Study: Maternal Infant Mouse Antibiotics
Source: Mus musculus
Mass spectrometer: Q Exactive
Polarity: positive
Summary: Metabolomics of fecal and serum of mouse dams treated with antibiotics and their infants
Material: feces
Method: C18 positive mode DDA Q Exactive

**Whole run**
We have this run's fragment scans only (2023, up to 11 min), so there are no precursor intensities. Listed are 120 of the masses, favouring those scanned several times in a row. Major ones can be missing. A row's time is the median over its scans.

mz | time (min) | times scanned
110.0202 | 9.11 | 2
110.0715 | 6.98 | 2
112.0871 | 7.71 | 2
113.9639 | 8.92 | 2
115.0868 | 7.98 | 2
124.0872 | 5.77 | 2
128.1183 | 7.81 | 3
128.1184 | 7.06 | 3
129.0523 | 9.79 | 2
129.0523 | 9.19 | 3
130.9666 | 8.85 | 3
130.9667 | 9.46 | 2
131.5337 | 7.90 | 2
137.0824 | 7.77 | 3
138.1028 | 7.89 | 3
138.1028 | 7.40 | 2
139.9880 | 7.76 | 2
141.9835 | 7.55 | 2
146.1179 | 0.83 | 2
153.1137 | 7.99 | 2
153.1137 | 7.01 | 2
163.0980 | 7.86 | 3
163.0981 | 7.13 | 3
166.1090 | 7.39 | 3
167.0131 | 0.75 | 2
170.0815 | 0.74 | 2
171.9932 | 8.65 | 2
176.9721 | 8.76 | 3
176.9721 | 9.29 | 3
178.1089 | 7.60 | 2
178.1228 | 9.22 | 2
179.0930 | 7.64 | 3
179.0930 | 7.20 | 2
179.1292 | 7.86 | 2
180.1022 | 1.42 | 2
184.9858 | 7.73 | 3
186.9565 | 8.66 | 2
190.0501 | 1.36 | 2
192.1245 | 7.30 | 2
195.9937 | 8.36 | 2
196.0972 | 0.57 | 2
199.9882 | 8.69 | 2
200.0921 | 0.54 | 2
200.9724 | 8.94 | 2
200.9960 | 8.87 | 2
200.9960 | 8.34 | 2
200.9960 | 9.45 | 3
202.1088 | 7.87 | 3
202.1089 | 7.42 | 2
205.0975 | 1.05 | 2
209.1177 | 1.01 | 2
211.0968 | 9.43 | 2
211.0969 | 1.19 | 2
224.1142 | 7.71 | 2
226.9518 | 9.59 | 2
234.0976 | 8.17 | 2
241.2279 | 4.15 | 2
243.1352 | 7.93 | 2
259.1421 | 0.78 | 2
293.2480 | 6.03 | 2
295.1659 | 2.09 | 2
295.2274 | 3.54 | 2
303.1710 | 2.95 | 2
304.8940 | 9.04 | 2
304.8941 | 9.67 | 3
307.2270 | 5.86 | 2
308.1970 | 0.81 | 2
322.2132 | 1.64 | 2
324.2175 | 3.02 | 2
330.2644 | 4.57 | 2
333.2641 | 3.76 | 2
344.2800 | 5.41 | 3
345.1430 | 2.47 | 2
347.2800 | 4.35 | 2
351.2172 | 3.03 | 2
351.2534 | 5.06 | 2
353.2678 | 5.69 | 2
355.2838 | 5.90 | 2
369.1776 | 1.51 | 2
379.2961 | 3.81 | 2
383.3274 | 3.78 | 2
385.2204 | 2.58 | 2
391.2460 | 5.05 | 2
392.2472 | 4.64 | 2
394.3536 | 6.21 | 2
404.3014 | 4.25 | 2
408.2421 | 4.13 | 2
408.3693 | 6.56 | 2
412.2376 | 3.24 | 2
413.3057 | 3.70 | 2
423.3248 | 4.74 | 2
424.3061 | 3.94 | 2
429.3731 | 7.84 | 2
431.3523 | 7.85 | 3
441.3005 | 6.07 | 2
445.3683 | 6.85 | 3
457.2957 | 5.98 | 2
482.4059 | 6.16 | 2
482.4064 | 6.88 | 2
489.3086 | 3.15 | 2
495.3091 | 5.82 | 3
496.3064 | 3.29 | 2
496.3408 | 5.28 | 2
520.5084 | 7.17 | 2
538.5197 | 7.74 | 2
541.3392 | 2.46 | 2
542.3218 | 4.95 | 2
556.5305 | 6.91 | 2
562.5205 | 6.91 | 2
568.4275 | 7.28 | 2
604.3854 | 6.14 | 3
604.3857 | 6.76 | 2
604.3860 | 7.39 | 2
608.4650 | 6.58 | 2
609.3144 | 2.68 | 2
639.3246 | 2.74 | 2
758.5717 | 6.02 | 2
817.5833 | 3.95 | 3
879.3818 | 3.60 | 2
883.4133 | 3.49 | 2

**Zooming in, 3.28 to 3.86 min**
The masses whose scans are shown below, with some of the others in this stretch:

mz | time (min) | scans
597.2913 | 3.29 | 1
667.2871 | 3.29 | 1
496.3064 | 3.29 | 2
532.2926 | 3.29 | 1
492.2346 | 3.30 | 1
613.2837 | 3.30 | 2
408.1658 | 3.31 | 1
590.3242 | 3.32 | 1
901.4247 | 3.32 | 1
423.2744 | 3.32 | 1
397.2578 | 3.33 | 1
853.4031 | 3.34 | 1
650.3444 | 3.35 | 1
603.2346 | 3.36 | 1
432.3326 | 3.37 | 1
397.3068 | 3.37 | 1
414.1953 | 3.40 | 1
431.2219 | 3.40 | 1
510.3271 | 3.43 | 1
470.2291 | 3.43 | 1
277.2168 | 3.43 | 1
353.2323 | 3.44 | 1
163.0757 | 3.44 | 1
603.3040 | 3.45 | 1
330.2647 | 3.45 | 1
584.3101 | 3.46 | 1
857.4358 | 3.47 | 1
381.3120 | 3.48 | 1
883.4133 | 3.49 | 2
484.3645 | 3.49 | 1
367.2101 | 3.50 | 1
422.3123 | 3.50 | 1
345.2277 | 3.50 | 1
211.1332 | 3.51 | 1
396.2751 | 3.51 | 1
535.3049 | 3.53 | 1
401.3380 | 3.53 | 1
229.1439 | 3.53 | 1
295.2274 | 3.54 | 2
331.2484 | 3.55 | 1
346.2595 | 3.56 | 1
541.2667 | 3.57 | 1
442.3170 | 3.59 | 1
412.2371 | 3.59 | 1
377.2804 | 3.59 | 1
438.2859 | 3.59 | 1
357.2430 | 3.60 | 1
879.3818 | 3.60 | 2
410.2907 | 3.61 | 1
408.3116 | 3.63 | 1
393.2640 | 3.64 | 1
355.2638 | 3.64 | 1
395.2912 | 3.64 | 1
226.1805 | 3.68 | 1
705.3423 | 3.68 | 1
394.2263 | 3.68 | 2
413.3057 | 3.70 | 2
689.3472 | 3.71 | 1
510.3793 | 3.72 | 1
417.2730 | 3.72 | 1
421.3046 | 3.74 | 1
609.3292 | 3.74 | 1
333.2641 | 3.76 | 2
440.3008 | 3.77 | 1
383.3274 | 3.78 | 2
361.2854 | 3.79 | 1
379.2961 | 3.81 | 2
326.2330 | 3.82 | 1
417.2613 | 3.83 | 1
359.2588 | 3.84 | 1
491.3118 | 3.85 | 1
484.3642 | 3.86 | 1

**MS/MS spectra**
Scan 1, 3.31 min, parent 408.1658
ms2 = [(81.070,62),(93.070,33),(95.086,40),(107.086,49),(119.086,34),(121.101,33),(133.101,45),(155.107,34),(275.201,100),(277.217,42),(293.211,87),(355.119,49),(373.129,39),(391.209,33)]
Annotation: Best ion formula, uncertain: C20H26NO8+. A better scan would help confirm this.
Peaks: 81.070 C6H9+ | 93.070 C7H9+ | 95.086 C7H11+ | 107.086 C8H11+ | 119.086 C9H11+ | 121.101 C9H13+ | 133.101 C10H13+ | 155.107 C9H15O2+ | 355.119 C20H19O6+ (loss of 2 H2O + NH3) | 373.129 C20H21O7+ (loss of H2O + NH3)

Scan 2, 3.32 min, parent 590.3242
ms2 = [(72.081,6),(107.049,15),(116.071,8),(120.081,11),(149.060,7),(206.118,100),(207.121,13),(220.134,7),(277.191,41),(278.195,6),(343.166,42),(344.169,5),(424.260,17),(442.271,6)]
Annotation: Small ions: 120.081 C8H10N+, 116.071 C5H10NO2+, 107.049 C7H7O+, 72.081 C4H10N+.

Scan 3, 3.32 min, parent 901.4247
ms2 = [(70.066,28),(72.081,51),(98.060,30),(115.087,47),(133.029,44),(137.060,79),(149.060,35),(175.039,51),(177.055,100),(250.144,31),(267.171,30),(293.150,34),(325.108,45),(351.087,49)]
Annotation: Small ions: 137.060 C8H9O2+, 115.087 C5H11N2O+, 98.060 C5H8NO+, 72.081 C4H10N+, 70.066 C4H8N+.

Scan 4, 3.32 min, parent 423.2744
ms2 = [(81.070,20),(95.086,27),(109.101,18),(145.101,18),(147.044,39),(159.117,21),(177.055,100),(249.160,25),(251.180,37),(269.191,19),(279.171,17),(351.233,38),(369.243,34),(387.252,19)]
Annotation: Best ion formula, uncertain: C24H39O6+.
Chance of each structure for C24H38O6 [M+H]+: CC(C=CC(=O)O)C1CCC2C3C(O)C(O)C4CC(O)CCC4(C)C3CC(O)C12C (22%) | none of these (78%)
Peaks: 81.070 C6H9+ | 95.086 C7H11+ | 109.101 C8H13+ | 145.101 C11H13+ | 147.044 C9H7O2+ | 159.117 C12H15+ | 177.055 C10H9O3+ | 351.233 C24H31O2+ | 369.243 C24H33O3+ (loss of 3 H2O) | 387.252 C24H35O4+ (loss of 2 H2O)

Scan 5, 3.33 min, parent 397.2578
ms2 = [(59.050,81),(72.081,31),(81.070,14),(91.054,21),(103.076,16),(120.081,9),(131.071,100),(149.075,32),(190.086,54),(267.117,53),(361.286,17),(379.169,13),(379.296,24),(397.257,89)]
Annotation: Best ion formula, uncertain: C20H38NaO6+. Another ion of the same compound would help confirm this.
Peaks: 59.050 C3H7O+ | 81.070 C6H9+ | 91.054 C7H7+ | 103.076 C5H11O2+ | 131.071 C6H11O3+ | 397.257 C20H38NaO6+ precursor

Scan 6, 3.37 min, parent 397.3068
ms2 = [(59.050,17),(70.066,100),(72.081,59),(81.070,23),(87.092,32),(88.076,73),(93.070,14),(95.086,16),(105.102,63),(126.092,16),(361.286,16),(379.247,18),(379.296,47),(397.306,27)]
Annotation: Ion C22H41N2O4+, likely [M+H]+ of C22H40N2O4; structure open.
Peaks: 59.050 C3H7O+ | 70.066 C4H8N+ | 72.081 C4H10N+ | 81.070 C6H9+ | 87.092 C4H11N2+ | 88.076 C4H10NO+ | 93.070 C7H9+ | 95.086 C7H11+ | 105.102 C4H13N2O+ | 126.092 C7H12NO+ | 361.286 C22H37N2O2+ (loss of 2 H2O) | 379.296 C22H39N2O3+ (loss of H2O) | 397.306 C22H41N2O4+ precursor

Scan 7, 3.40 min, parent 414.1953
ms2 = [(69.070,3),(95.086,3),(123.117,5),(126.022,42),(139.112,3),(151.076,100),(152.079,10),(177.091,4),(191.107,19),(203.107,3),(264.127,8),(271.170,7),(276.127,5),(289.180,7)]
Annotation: Ion C20H32NO6S+, likely [M+H]+ of C20H31NO6S; structure open. Likely class: Benzopyrans.
Chance of each structure for C20H31NO6S [M+H]+: Cc1c(O)cc2c(c1C)OC(C)(CCCC(C)C(=O)NCCS(=O)(=O)O)CC2 (in silico) (23%) | none of these (77%)
Peaks: 123.117 C9H15+ | 126.022 C2H8NO3S+ | 151.076 C9H11O2+ | 177.091 C11H13O2+ | 191.107 C12H15O2+ | 264.127 C11H22NO4S+ | 271.170 C18H23O2+ | 276.127 C12H22NO4S+ | 289.180 C18H25O3+

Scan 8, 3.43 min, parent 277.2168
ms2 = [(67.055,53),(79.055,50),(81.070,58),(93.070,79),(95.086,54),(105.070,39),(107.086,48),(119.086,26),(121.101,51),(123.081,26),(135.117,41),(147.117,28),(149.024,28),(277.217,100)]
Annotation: Composition C18H29O2+; not identified further.
Peaks: 67.055 C5H7+ | 79.055 C6H7+ | 81.070 C6H9+ | 93.070 C7H9+ | 95.086 C7H11+ | 105.070 C8H9+ | 107.086 C8H11+ | 119.086 C9H11+ | 121.101 C9H13+ | 123.081 C8H11O+ | 135.117 C10H15+ | 147.117 C11H15+ | 277.217 C18H29O2+ precursor

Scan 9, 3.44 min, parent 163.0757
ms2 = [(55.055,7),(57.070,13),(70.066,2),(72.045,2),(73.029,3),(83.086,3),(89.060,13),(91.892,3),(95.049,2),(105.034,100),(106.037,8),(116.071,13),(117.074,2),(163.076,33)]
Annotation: Composition C10H11O2+; not identified further.
Chance of each structure for C10H10O2 [M+H]+: Benzoylacetone, CC(=O)CC(=O)c1ccccc1 (48%) | Allyl benzoate, C=CCOC(=O)c1ccccc1 (10%) | none of these (42%)
Peaks: 55.055 C4H7+ | 105.034 C7H5O+ (loss of C3H6O) | 163.076 C10H11O2+ precursor

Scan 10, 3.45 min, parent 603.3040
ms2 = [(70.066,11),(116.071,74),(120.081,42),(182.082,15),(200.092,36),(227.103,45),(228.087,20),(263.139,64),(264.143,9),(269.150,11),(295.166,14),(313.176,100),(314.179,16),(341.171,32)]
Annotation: Ion C30H43N4O9+, likely [M+H]+ of C30H42N4O9; structure open.
Peaks: 70.066 C4H8N+ | 116.071 C5H10NO2+ | 120.081 C8H10N+ | 182.082 C9H12NO3+ | 200.092 C9H14NO4+ | 227.103 C10H15N2O4+ | 228.087 C10H14NO5+ | 263.139 C14H19N2O3+ | 269.150 C13H21N2O4+ | 295.166 C15H23N2O4+ | 313.176 C15H25N2O5+ | 341.171 C16H25N2O6+

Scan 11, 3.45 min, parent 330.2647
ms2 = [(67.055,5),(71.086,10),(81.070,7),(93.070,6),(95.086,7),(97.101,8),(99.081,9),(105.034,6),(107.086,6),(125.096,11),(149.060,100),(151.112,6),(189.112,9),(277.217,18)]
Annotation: Composition C18H36NO4+; not identified further.
Peaks: 67.055 C5H7+ | 71.086 C5H11+ | 81.070 C6H9+ | 93.070 C7H9+ | 95.086 C7H11+ | 97.101 C7H13+ | 99.081 C6H11O+ | 105.034 C7H5O+ | 107.086 C8H11+ | 125.096 C8H13O+ | 149.060 C9H9O2+ | 151.112 C10H15O+ | 189.112 C9H17O4+ | 277.217 C18H29O2+ (loss of 2 H2O + NH3)

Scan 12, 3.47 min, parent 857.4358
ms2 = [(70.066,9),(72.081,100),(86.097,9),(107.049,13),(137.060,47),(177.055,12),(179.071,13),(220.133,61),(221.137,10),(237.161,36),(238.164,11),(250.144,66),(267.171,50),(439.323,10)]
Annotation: Small ions: 137.060 C8H9O2+, 107.049 C7H7O+, 86.097 C5H12N+, 72.081 C4H10N+, 70.066 C4H8N+.

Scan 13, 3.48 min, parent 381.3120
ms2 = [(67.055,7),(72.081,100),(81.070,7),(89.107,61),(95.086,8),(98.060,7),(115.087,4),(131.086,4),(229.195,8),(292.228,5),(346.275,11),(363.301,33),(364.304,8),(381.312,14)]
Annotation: Ion C22H41N2O3+, likely [M+H]+ of C22H40N2O3; structure open.
Chance of each structure for C22H40N2O3 [M+H]+: CCCCCC(O)C=CC1CCC(=O)C1CCCCC(=O)NCCCCN (in silico) (11%) | none of these (89%)
Peaks: 67.055 C5H7+ | 72.081 C4H10N+ | 81.070 C6H9+ | 89.107 C4H13N2+ | 95.086 C7H11+ | 98.060 C5H8NO+ | 115.087 C5H11N2O+ | 131.086 C10H11+ | 292.228 C18H30NO2+ (loss of C4H11NO) | 346.275 C22H36NO2+ (loss of H2O + NH3) | 363.301 C22H39N2O2+ (loss of H2O) | 381.312 C22H41N2O3+ precursor

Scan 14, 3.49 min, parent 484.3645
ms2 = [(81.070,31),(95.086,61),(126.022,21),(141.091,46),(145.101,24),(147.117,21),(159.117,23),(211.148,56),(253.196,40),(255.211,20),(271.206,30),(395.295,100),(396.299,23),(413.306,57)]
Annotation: Composition C27H50NO6+; not identified further. Likely class: Steroids and steroid derivatives.
Peaks: 81.070 C6H9+ | 95.086 C7H11+ | 141.091 C8H13O2+ | 145.101 C11H13+ | 147.117 C11H15+ | 159.117 C12H15+ | 211.148 C16H19+ | 253.196 C19H25+ | 255.211 C19H27+ | 395.295 C27H39O2+ | 413.306 C27H41O3+

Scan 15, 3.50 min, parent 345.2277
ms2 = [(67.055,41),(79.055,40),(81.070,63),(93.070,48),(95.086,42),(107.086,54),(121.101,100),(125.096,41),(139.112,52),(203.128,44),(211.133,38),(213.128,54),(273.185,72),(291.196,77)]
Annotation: Ion C18H33O6+, likely [M+H]+ of C18H32O6; structure open.
Chance of each structure for C18H32O6 [M+H]+: delta14-9-PhytoF, CCC(O)C=CC(O)C1CC(O)C(CCCCCCCC(=O)O)O1 (13%) | FA 18:2+4O, CCC(O)C1CC(O)C(C=CC(O)CCCCCCCC(=O)O)O1 (8%) | delta10-13-PhytoF, CCC1OC(C(O)C=CC(O)CCCCCCCC(=O)O)CC1O (6%) | delta14-10-PhytoF, CCC(O)C=CC1OC(C(O)CCCCCCCC(=O)O)CC1O (4%) | none of these (69%)
Peaks: 67.055 C5H7+ | 79.055 C6H7+ | 81.070 C6H9+ | 93.070 C7H9+ | 95.086 C7H11+ | 107.086 C8H11+ | 121.101 C9H13+ | 125.096 C8H13O+ | 139.112 C9H15O+ | 203.128 C10H19O4+ | 211.133 C12H19O3+ | 213.128 C15H17O+ | 273.185 C18H25O2+ | 291.196 C18H27O3+ (loss of 3 H2O)

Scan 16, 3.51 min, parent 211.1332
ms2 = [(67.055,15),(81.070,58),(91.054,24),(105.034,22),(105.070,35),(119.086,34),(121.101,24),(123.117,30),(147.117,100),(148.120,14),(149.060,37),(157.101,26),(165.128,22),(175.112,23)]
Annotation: Composition C12H19O3+; not identified further.
Peaks: 67.055 C5H7+ | 81.070 C6H9+ | 91.054 C7H7+ | 105.034 C7H5O+ | 105.070 C8H9+ | 119.086 C9H11+ (loss of C3H8O3) | 121.101 C9H13+ (loss of C3H6O3) | 123.117 C9H15+ (loss of C3H4O3) | 147.117 C11H15+ (loss of CH2O2 + H2O) | 149.060 C9H9O2+ | 157.101 C12H13+ (loss of 3 H2O) | 165.128 C11H17O+ (loss of CH2O2) | 175.112 C12H15O+ (loss of 2 H2O)

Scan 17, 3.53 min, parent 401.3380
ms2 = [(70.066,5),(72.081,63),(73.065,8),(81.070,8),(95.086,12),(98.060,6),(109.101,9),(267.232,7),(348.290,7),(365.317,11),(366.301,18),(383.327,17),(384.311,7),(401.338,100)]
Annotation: Ion C22H45N2O4+, likely [M+H]+ of C22H44N2O4; structure open.
Peaks: 70.066 C4H8N+ | 72.081 C4H10N+ | 73.065 C4H9O+ | 81.070 C6H9+ | 95.086 C7H11+ | 98.060 C5H8NO+ | 109.101 C8H13+ | 267.232 C17H31O2+ | 348.290 C22H38NO2+ (loss of 2 H2O + NH3) | 365.317 C22H41N2O2+ (loss of 2 H2O) | 366.301 C22H40NO3+ (loss of H2O + NH3) | 383.327 C22H43N2O3+ (loss of H2O) | 384.311 C22H42NO4+ (loss of NH3) | 401.338 C22H45N2O4+ precursor

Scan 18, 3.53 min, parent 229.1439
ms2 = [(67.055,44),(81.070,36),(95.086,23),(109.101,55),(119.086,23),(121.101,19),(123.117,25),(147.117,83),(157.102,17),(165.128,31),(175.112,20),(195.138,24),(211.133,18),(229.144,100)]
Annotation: Composition C12H21O4+; not identified further.
Peaks: 67.055 C5H7+ | 81.070 C6H9+ | 95.086 C7H11+ | 109.101 C8H13+ | 119.086 C9H11+ | 121.101 C9H13+ | 123.117 C9H15+ | 147.117 C11H15+ | 157.102 C12H13+ | 165.128 C11H17O+ (loss of CH2O2 + H2O) | 175.112 C12H15O+ (loss of 3 H2O) | 211.133 C12H19O3+ (loss of H2O) | 229.144 C12H21O4+ precursor

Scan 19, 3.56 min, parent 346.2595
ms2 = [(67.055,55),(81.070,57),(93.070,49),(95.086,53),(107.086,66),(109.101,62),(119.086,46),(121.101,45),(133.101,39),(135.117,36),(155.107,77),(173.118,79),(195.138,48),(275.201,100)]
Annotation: Ion C18H36NO5+, likely [M+NH4]+ of C18H32O5; structure open. Likely class: Fatty Acyls.
Peaks: 67.055 C5H7+ | 81.070 C6H9+ | 93.070 C7H9+ | 95.086 C7H11+ | 107.086 C8H11+ | 109.101 C8H13+ | 119.086 C9H11+ | 121.101 C9H13+ | 133.101 C10H13+ | 135.117 C10H15+ | 155.107 C9H15O2+ | 173.118 C9H17O3+ | 275.201 C18H27O2+

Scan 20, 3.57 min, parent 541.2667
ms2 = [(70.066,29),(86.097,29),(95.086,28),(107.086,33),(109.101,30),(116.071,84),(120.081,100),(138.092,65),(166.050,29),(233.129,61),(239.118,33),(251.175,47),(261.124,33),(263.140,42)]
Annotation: Tentative formulas, best first: C28H37N4O7+ 0.29. Small ions: 138.092 C8H12NO+, 120.081 C8H10N+, 116.071 C5H10NO2+, 109.101 C8H13+, 107.086 C8H11+, 95.086 C7H11+, 86.097 C5H12N+, 70.066 C4H8N+.

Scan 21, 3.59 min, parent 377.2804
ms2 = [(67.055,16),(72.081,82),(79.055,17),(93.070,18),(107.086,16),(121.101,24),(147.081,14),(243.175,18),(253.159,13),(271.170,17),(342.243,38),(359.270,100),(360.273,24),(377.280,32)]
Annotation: Composition C22H37N2O3+; not identified further.
Peaks: 67.055 C5H7+ | 72.081 C4H10N+ | 79.055 C6H7+ | 93.070 C7H9+ | 107.086 C8H11+ | 121.101 C9H13+ | 147.081 C10H11O+ | 243.175 C17H23O+ | 342.243 C22H32NO2+ (loss of H2O + NH3) | 359.270 C22H35N2O2+ (loss of H2O) | 377.280 C22H37N2O3+ precursor

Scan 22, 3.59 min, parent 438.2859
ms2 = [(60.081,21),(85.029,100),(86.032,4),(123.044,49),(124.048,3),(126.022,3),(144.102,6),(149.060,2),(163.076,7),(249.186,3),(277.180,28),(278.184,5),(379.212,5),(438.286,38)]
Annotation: [M+H]+ of CAR 17:4;O2, C24H39NO6 (rule-based lipid annotation).
Peaks: 60.081 C3H10N+ | 85.029 C4H5O2+ | 123.044 C7H7O2+ | 144.102 C7H14NO2+ | 163.076 C10H11O2+ | 277.180 C17H25O3+ | 379.212 C21H31O6+ (loss of C3H9N) | 438.286 C24H40NO6+ precursor

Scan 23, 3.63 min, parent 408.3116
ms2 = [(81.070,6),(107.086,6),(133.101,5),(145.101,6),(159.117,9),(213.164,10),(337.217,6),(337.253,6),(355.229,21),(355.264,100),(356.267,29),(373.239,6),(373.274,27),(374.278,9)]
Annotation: [M+NH4]+ of C24H38O4; a weak lead is 7alpha-hydroxy-3-oxo-5beta-cholan-24-oate, CC(CCC(=O)O)C1CCC2C3C(O)CC4CC(=O)CCC4(C)C3CCC12C or something close to it. Likely class: Steroids and steroid derivatives.
Peaks: 81.070 C6H9+ | 107.086 C8H11+ | 133.101 C10H13+ | 145.101 C11H13+ | 159.117 C12H15+ | 213.164 C16H21+ | 337.253 C24H33O+ | 355.264 C24H35O2+ (loss of 2 H2O + NH3) | 373.274 C24H37O3+ (loss of H2O + NH3)

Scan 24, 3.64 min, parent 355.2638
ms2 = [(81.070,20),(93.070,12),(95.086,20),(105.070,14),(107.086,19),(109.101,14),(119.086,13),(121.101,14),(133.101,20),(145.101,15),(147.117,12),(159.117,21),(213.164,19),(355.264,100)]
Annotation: Elutes with scan 23, and the two masses fit one molecule, C24H38O4, as [M+NH4]+ there and [M+H-2H2O]+ here. So this ion is probably C24H35O2+.
Peaks: 81.070 C6H9+ | 93.070 C7H9+ | 95.086 C7H11+ | 105.070 C8H9+ | 107.086 C8H11+ | 109.101 C8H13+ | 119.086 C9H11+ | 121.101 C9H13+ | 133.101 C10H13+ | 145.101 C11H13+ | 147.117 C11H15+ | 159.117 C12H15+ | 213.164 C16H21+ | 355.264 C24H35O2+ precursor

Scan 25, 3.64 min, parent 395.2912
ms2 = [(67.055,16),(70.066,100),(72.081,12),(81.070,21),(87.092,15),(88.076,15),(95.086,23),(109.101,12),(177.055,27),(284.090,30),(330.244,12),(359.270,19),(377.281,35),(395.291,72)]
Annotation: Best ion formula, uncertain: C22H39N2O4+.
Peaks: 67.055 C5H7+ | 70.066 C4H8N+ | 72.081 C4H10N+ | 81.070 C6H9+ | 87.092 C4H11N2+ | 88.076 C4H10NO+ | 95.086 C7H11+ | 109.101 C8H13+ | 177.055 C10H9O3+ | 330.244 C21H32NO2+ | 359.270 C22H35N2O2+ (loss of 2 H2O) | 377.281 C22H37N2O3+ (loss of H2O) | 395.291 C22H39N2O4+ precursor

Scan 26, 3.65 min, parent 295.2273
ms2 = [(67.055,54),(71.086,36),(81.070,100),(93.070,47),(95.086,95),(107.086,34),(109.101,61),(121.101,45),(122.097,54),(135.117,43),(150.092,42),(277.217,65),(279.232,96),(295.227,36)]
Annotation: Composition C18H31O3+; not identified further.
Peaks: 67.055 C5H7+ | 71.086 C5H11+ | 81.070 C6H9+ | 93.070 C7H9+ | 95.086 C7H11+ | 107.086 C8H11+ | 109.101 C8H13+ | 121.101 C9H13+ | 135.117 C10H15+ | 277.217 C18H29O2+ (loss of H2O) | 295.227 C18H31O3+ precursor

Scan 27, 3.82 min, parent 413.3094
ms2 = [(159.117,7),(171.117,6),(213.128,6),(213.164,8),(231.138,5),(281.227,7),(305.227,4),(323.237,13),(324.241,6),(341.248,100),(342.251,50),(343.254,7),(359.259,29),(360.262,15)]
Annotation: [M+NH4]+ of C23H38O5; a weak lead is Norcholic acid, CC(CC(=O)O)C1CCC2C3C(O)CC4CC(O)CCC4(C)C3CC(O)C12C or something close to it. The selected precursor is its M+1 isotope peak.

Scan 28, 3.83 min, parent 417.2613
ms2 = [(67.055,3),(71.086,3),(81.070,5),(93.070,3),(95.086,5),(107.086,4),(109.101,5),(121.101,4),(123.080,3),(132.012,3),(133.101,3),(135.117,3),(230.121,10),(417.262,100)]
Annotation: Tentative formulas, best first: C21H41N2O2S2+ 0.15. Small ions: 135.117 C10H15+, 133.101 C10H13+, 123.080 C8H11O+, 121.101 C9H13+, 109.101 C8H13+, 107.086 C8H11+, 95.086 C7H11+, 93.070 C7H9+, 81.070 C6H9+, 71.086 C5H11+, 67.055 C5H7+.

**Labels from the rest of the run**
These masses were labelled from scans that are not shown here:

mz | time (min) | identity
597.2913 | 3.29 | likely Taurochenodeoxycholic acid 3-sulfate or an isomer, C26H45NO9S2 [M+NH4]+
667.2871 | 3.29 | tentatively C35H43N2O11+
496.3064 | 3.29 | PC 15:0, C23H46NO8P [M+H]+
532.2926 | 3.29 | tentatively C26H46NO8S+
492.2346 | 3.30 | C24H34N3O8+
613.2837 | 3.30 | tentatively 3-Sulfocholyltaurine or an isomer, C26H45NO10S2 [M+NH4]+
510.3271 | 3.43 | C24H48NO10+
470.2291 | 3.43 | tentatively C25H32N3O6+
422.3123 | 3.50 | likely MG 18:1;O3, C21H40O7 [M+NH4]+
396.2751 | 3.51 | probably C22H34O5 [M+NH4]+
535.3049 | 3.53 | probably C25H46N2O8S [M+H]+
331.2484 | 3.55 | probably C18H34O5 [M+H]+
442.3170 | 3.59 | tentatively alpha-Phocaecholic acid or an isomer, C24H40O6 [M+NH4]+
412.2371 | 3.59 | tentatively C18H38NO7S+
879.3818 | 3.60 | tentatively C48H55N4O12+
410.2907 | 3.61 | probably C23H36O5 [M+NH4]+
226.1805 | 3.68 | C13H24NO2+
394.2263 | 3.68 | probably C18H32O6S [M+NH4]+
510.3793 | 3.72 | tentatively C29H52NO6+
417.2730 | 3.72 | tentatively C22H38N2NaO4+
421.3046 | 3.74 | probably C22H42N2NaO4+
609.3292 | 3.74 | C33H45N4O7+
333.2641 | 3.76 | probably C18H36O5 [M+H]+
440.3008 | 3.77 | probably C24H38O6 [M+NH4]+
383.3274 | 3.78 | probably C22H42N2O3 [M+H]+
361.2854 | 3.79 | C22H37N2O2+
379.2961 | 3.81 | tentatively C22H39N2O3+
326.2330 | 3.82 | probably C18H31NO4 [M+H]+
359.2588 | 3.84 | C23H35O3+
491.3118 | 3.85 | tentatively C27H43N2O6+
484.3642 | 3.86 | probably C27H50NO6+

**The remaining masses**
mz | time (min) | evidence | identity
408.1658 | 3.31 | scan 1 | tentatively C20H26NO8+
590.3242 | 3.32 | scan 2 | not assigned
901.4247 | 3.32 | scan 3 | not assigned
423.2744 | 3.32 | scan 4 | tentatively C24H39O6+
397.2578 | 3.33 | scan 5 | tentatively C20H38NaO6+
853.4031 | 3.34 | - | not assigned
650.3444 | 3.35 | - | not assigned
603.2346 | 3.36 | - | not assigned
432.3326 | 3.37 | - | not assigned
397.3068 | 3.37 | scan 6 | probably C22H40N2O4 [M+H]+
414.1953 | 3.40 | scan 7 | probably C20H31NO6S [M+H]+
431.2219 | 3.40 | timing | probably [M+NH4]+ of the molecule that gives 414.1953 (C20H31NO6S)
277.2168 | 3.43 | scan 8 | C18H29O2+
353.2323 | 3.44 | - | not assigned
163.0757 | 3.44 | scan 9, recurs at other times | C10H11O2+ (perhaps background, or a peak's tail)
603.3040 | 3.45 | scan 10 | probably C30H42N4O9 [M+H]+
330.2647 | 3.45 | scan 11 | C18H36NO4+
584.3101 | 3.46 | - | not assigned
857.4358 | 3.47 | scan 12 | not assigned
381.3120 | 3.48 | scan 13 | probably C22H40N2O3 [M+H]+
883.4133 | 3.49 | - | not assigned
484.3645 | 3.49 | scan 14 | C27H50NO6+
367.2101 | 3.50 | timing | probably [M+Na]+ of the molecule that gives 345.2277 (C18H32O6)
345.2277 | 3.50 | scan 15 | probably C18H32O6 [M+H]+
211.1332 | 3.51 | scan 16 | C12H19O3+
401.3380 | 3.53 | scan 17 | probably C22H44N2O4 [M+H]+
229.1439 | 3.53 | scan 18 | C12H21O4+
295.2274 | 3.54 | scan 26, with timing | probably [M+H-2H2O]+ of the molecule that gives 331.2484 (C18H34O5)
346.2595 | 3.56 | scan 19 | probably C18H32O5 [M+NH4]+
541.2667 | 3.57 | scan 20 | not assigned
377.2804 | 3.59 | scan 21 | C22H37N2O3+
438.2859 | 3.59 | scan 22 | CAR 17:4;O2, C24H39NO6 [M+H]+
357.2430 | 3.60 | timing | probably [M+H-2H2O]+ of the molecule that gives 410.2907 (C23H36O5)
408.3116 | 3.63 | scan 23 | tentatively 7alpha-hydroxy-3-oxo-5beta-cholan-24-oate or an isomer, C24H38O4 [M+NH4]+
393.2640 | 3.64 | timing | probably [M+H]+ of the molecule that gives 410.2907 (C23H36O5)
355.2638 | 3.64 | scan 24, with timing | probably [M+H-2H2O]+ of the molecule that gives 408.3116 (tentatively 7alpha-hydroxy-3-oxo-5beta-cholan-24-oate or an isomer)
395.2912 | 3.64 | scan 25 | tentatively C22H39N2O4+
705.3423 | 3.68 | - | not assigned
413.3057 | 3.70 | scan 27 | perhaps an isotope peak of C23H42NO5+
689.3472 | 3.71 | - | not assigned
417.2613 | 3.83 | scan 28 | not assigned

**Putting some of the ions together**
- At 3.40 min, 2 masses probably come from one molecule, C20H31NO6S: 414.1953 [M+H]+ and 431.2219 [M+NH4]+.
- At 3.50 min, 2 masses probably come from one molecule, C18H32O6: 345.2277 [M+H]+ and 367.2101 [M+Na]+.
- At 3.55 min, 2 masses probably come from one molecule, C18H34O5: 331.2484 [M+H]+ and 295.2274 [M+H-2H2O]+.
- At 3.61 min, 3 masses probably come from one molecule, C23H36O5: 410.2907 [M+NH4]+, 393.2640 [M+H]+ and 357.2430 [M+H-2H2O]+.
- At 3.63 min, 2 masses probably come from one molecule, tentatively 7alpha-hydroxy-3-oxo-5beta-cholan-24-oate or an isomer (C24H38O4): 408.3116 [M+NH4]+ and 355.2638 [M+H-2H2O]+.